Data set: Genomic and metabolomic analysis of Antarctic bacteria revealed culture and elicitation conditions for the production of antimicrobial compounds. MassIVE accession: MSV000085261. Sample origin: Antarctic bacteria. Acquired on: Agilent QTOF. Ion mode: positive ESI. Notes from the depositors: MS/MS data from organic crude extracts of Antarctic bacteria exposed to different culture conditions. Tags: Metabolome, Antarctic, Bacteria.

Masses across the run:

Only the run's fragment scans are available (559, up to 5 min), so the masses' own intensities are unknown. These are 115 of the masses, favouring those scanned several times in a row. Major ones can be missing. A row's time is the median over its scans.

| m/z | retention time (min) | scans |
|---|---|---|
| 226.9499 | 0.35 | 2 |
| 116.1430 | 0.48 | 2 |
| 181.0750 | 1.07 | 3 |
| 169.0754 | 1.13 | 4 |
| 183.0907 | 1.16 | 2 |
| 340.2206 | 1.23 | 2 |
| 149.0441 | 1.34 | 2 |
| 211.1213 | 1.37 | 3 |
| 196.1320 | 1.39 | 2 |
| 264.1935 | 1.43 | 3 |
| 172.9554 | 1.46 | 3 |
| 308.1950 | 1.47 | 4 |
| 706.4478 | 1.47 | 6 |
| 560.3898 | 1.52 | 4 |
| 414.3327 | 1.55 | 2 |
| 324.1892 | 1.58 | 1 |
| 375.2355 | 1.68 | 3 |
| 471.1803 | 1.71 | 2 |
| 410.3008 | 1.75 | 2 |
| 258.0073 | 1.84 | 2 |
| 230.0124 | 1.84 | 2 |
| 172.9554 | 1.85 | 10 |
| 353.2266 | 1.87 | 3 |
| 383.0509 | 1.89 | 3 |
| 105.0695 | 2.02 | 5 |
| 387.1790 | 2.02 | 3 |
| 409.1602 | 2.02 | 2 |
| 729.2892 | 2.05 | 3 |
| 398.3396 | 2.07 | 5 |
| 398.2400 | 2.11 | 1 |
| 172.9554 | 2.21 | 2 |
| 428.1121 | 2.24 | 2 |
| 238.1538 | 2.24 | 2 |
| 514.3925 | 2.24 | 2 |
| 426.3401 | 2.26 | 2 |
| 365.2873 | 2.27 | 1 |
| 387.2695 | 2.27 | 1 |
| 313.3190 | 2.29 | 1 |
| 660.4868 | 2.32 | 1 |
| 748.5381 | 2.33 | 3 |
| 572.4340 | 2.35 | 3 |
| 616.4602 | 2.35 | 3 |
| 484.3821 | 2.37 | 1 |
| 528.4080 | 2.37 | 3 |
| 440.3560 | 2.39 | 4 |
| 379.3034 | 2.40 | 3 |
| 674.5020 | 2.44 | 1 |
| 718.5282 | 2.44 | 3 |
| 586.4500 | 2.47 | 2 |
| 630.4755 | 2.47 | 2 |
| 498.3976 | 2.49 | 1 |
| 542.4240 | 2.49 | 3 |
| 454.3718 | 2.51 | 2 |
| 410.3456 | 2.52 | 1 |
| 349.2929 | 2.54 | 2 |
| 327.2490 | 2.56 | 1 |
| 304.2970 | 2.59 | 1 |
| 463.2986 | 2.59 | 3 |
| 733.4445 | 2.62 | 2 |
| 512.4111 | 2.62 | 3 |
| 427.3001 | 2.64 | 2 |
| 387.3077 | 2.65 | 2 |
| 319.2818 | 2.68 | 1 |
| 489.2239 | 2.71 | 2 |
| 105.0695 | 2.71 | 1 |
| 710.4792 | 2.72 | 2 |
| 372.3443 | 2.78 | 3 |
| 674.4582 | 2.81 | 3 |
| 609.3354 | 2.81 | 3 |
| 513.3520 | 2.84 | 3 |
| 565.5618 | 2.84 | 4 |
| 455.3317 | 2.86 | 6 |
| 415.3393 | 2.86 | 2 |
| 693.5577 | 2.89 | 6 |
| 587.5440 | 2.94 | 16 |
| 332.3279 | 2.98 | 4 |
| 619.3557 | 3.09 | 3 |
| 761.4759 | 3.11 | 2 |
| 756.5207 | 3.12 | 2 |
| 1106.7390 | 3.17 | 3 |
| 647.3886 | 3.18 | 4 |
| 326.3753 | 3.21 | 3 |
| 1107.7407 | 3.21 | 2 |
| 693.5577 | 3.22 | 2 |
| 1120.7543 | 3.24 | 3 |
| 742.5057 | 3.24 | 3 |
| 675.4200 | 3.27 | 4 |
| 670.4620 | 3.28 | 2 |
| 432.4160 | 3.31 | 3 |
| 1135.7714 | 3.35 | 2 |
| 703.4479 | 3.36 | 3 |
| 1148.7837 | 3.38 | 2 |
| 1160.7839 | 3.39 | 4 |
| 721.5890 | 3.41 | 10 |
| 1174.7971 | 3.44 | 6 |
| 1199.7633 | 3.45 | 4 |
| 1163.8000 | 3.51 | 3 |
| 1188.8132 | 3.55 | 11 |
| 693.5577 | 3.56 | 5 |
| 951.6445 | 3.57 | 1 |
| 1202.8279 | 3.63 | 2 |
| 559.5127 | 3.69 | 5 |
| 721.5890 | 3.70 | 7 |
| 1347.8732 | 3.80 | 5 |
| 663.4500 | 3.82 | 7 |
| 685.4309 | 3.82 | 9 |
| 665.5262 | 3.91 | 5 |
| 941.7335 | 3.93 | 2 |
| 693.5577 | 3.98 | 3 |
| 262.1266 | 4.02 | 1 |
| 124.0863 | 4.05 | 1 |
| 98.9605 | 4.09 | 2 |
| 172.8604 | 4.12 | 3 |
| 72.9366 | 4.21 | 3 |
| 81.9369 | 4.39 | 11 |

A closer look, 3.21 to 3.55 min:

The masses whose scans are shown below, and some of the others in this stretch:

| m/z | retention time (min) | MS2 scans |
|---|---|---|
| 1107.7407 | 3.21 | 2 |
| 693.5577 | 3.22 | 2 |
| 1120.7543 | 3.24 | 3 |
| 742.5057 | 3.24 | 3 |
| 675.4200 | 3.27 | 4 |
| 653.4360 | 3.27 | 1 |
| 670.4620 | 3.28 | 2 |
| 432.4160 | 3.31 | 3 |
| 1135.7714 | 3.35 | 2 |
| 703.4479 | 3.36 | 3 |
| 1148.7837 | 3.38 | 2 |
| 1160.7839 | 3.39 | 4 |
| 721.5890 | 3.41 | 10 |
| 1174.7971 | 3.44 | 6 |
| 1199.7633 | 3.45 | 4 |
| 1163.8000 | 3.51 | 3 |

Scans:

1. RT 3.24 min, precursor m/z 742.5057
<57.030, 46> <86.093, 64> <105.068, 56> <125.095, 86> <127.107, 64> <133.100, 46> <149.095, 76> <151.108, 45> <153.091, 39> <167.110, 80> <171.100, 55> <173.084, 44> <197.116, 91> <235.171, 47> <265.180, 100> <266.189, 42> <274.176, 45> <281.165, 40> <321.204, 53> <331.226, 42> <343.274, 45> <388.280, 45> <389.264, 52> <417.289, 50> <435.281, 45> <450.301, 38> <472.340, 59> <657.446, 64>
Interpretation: Ion formula probably C40H72NO11+.
Assigned peaks: m/z 105.068 C8H9+; m/z 125.095 C8H13O+; m/z 133.100 C10H13+; m/z 149.095 C10H13O+; m/z 153.091 C9H13O2+; m/z 171.100 C9H15O3+; m/z 197.116 C11H17O3+; m/z 265.180 C16H25O3+; m/z 266.189 C19H24N+; m/z 321.204 C19H29O4+; m/z 331.226 C21H31O3+; m/z 389.264 C24H37O4+; m/z 450.301 C22H44NO8+

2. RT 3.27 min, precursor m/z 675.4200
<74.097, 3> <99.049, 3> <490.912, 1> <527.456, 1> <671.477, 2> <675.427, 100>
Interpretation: Ion formula probably C40H60NaO7+. A better scan would help confirm this.

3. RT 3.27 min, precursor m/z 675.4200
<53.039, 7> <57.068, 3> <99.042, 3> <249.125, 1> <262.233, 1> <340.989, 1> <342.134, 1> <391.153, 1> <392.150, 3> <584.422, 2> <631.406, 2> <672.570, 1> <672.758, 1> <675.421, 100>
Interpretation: C40H60NaO7+; most likely C40H60O7 as [M+Na]+. No structure assigned. A better scan would help confirm this.
Assigned peaks: m/z 53.039 C4H5+; m/z 57.068 C4H9+; m/z 391.153 C22H24NaO5+; m/z 675.421 C40H60NaO7+ (precursor)

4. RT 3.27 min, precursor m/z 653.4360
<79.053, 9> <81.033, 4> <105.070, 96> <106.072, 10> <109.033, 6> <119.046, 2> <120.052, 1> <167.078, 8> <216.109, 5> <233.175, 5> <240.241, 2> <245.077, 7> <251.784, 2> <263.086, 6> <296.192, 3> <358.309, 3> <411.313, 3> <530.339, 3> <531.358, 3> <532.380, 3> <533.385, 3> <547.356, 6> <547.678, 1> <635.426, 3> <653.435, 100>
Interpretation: Comes out with scan 3, and the two masses fit one molecule, C40H60O7, as [M+Na]+ there and [M+H]+ here. That would make the ion C40H61O7+.
Assigned peaks: m/z 79.053 C6H7+; m/z 81.033 C5H5O+; m/z 105.070 C8H9+; m/z 233.175 C12H25O4+; m/z 263.086 C21H11+; m/z 547.356 C32H51O7+ (C8H10 lost); m/z 653.435 C40H61O7+ (precursor)

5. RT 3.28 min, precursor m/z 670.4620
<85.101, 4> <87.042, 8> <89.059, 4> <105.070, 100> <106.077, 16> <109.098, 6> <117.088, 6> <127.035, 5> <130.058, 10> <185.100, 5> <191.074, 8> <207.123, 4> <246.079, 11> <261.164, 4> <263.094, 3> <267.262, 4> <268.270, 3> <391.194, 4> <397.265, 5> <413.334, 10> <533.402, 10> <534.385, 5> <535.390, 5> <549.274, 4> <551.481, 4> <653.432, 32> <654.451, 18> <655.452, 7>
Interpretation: Elutes with scan 3, and the two masses fit one molecule, C40H60O7, as [M+Na]+ there and [M+NH4]+ here. So this ion is probably C40H64NO7+.
Assigned peaks: m/z 105.070 C8H9+; m/z 261.164 C20H21+; m/z 533.402 C36H53O3+ (C4H11NO4 lost); m/z 535.390 C39H51O+; m/z 551.481 C38H63O2+ (C2HNO5 lost)
Possible structures for C40H60O7 [M+NH4]+ (probability): CCCCCCCCCCCCCCCCCC(=O)OCC(O)C1OC(c2ccc(C)cc2)OC2COC(c3ccc(C)cc3)OC21 0.35; something else 0.65

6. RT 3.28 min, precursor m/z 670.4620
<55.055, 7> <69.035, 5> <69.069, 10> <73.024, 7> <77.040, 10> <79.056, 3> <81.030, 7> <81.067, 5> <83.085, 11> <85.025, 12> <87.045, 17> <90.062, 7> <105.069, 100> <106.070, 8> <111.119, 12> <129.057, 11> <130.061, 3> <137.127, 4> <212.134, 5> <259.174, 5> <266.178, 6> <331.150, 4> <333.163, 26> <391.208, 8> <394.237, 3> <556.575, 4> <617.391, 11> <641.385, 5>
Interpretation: Appears at about the same time as scan 3, and together they fit one molecule, C40H60O7, as [M+Na]+ there and [M+NH4]+ here. The ion is then C40H64NO7+.
Assigned peaks: m/z 55.055 C4H7+; m/z 69.035 C4H5O+; m/z 69.069 C5H9+; m/z 77.040 C6H5+; m/z 83.085 C6H11+; m/z 87.045 C4H7O2+; m/z 105.069 C8H9+; m/z 333.163 C26H21+; m/z 391.208 C22H31O6+
Possible structures for C40H60O7 [M+NH4]+ (probability): CCCCCCCCCCCCCCCCCC(=O)OCC(O)C1OC(c2ccc(C)cc2)OC2COC(c3ccc(C)cc3)OC21 0.35; something else 0.65

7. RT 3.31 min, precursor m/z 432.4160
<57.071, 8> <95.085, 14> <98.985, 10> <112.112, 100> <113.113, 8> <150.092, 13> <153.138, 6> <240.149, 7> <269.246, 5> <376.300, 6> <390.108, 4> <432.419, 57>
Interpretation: Formula candidates: C29H54NO+, score 0.55. If right, neutral C29H53NO, [M+H]+. Under C29H54NO+: assigned product ions: 150.092 C9H12NO+, 112.112 C7H14N+, 95.085 C7H11+, 57.071 C4H9+. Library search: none.

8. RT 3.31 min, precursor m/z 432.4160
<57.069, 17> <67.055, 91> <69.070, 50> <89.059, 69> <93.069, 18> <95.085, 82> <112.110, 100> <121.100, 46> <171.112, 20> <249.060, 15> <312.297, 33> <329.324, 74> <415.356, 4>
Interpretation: Small ions: 112.110 C7H14N+, 95.085 C7H11+, 89.059 C4H9O2+, 69.070 C5H9+, 67.055 C5H7+, 57.069 C4H9+. Possible markers: 89.059 (polyethylene glycol unit). Formula candidates: C29H54NO+, score 0.46. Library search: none.

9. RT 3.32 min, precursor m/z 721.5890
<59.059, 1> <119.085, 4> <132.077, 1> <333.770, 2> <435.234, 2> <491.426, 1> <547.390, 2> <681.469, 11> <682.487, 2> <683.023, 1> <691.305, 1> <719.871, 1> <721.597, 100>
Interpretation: Ion formula probably C51H77O2+. A better scan would help confirm this.

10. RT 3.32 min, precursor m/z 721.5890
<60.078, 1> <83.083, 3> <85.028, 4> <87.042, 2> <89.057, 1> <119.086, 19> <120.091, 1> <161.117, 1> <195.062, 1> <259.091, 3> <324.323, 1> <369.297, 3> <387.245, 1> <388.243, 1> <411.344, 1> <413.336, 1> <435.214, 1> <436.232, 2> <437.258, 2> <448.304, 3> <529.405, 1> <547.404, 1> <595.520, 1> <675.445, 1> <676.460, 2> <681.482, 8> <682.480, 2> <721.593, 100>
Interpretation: Ion formula probably C51H77O2+. A better scan would help confirm this.

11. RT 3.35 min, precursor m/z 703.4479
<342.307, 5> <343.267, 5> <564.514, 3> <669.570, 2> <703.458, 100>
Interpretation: Ion formula probably C42H64NaO7+. A better scan would help confirm this.

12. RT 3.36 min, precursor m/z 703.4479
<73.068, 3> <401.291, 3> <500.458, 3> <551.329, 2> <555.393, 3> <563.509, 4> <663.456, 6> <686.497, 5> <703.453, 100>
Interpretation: C42H64NaO7+; most likely C42H64O7 as [M+Na]+. No structure assigned. A better scan would help confirm this.
Assigned peaks: m/z 401.291 C22H41O6+; m/z 551.329 C32H48NaO6+ (C10H16O lost); m/z 703.453 C42H64NaO7+ (precursor)
Possible structures for C42H64O7 [M+Na]+ (probability): CCCCCCCCCCCCCCCCCC(=O)OCC(O)C1OC(c2ccc(C)c(C)c2)OC2COC(c3ccc(C)c(C)c3)OC21 0.35; something else 0.65

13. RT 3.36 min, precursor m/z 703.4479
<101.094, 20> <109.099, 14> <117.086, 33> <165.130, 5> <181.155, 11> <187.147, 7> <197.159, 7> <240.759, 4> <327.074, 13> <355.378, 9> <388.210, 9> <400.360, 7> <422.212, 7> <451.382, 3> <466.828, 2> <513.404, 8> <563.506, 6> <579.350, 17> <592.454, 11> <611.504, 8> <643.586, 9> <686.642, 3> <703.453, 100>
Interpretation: Ion formula probably C42H64NaO7+. A better scan would help confirm this.

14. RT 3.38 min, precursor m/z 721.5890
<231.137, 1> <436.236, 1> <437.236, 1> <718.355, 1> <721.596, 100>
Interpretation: Ion formula probably C51H77O2+. A better scan would help confirm this.

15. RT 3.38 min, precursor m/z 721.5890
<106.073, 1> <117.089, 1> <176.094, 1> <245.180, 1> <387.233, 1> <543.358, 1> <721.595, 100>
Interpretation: Ion formula probably C51H77O2+. A better scan would help confirm this.

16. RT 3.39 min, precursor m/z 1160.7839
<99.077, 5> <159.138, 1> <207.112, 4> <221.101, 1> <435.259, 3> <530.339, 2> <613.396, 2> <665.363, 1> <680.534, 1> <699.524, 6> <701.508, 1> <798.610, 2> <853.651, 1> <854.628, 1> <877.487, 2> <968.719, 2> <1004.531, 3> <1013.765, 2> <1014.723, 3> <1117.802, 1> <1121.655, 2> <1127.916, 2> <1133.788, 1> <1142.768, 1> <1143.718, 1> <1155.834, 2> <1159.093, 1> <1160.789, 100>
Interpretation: Neutral losses: H2O to 1142.768, C6H10O4 to 1014.723. No confident formula. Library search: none.

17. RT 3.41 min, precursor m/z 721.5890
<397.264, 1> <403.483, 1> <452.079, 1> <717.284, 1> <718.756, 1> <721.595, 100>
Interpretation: Ion formula probably C51H77O2+. A better scan would help confirm this.

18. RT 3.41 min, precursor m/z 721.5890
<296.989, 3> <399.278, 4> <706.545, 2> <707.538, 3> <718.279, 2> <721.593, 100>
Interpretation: Ion formula probably C51H77O2+. A better scan would help confirm this.

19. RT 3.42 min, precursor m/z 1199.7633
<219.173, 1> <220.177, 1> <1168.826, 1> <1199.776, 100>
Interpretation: [M+Na]+ of C73H108O12; best candidate, uncertain: Antioxidant 1010, CC(C)(C)c1cc(CCC(=O)OCC(COC(=O)CCc2cc(C(C)(C)C)c(O)c(C(C)(C)C)c2)(COC(=O)CCc2cc(C(C)(C)C)c(O)c(C(C)(C)C)c2)COC(=O)CCc2cc(C(C)(C)C)c(O)c(C(C)(C)C)c2)cc(C(C)(C)C)c1O. A better scan would help confirm this.
Possible structures for C73H108O12 [M+Na]+ (probability): Antioxidant 1010, CC(C)(C)c1cc(CCC(=O)OCC(COC(=O)CCc2cc(C(C)(C)C)c(O)c(C(C)(C)C)c2)(COC(=O)CCc2cc(C(C)(C)C)c(O)c(C(C)(C)C)c2)COC(=O)CCc2cc(C(C)(C)C)c(O)c(C(C)(C)C)c2)cc(C(C)(C)C)c1O 0.59; something else 0.41

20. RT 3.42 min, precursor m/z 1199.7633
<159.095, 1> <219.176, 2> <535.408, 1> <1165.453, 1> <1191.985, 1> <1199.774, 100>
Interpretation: Ion formula probably C73H108NaO12+.

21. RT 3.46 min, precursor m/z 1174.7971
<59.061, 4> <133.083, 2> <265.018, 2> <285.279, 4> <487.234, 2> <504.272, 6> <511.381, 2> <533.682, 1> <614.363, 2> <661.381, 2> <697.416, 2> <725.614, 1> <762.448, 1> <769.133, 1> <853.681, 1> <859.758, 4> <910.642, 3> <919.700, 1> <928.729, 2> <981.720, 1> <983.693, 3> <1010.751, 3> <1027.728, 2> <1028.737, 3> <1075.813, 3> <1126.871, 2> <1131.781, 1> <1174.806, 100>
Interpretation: Neutral losses: C6H10O4 to 1028.737. Small ions: 59.061 C2H7N2+. No confident formula. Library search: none.

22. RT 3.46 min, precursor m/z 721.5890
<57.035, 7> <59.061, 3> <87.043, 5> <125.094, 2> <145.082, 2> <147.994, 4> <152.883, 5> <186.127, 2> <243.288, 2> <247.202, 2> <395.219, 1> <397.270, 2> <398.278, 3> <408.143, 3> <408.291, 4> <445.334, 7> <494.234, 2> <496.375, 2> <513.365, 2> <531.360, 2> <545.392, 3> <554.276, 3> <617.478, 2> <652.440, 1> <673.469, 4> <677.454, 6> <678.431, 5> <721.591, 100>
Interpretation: Ion formula probably C51H77O2+. A better scan would help confirm this.

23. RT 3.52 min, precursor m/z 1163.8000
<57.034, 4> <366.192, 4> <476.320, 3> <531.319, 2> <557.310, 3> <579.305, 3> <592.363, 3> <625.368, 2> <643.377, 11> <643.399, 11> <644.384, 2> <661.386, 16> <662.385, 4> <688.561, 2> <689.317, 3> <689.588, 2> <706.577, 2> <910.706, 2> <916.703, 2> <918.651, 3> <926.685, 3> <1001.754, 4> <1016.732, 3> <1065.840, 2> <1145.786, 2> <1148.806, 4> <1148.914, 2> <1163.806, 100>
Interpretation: Neutral losses: H2O to 1145.786, C6H10O5 to 1001.754. Small ions: 57.034 C3H5O+. No confident formula. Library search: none.

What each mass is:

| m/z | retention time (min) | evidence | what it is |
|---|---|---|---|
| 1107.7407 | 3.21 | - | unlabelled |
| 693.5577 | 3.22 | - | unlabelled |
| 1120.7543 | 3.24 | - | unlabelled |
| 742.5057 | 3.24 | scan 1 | tentatively C40H72NO11+ |
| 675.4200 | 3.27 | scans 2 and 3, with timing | probably [M+Na]+ of the molecule that gives 670.4620 (C40H60O7) |
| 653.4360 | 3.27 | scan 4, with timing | probably [M+H]+ of the molecule that gives 670.4620 (C40H60O7) |
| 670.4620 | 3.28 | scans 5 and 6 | probably C40H60O7 [M+NH4]+ |
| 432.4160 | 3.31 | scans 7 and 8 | unlabelled |
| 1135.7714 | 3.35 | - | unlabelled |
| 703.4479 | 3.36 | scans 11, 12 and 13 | probably C42H64O7 [M+Na]+ |
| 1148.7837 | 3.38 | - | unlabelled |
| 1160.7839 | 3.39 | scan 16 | unlabelled |
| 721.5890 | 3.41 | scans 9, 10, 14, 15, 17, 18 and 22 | tentatively C51H77O2+ |
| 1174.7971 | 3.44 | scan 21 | unlabelled |
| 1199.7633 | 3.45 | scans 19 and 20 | tentatively Antioxidant 1010, C73H108O12 [M+Na]+, usually a lab contaminant |
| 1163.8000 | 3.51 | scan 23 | unlabelled |

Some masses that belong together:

- At 3.28 min, 3 masses probably come from one molecule, C40H60O7: 670.4620 [M+NH4]+, 653.4360 [M+H]+ and 675.4200 [M+Na]+.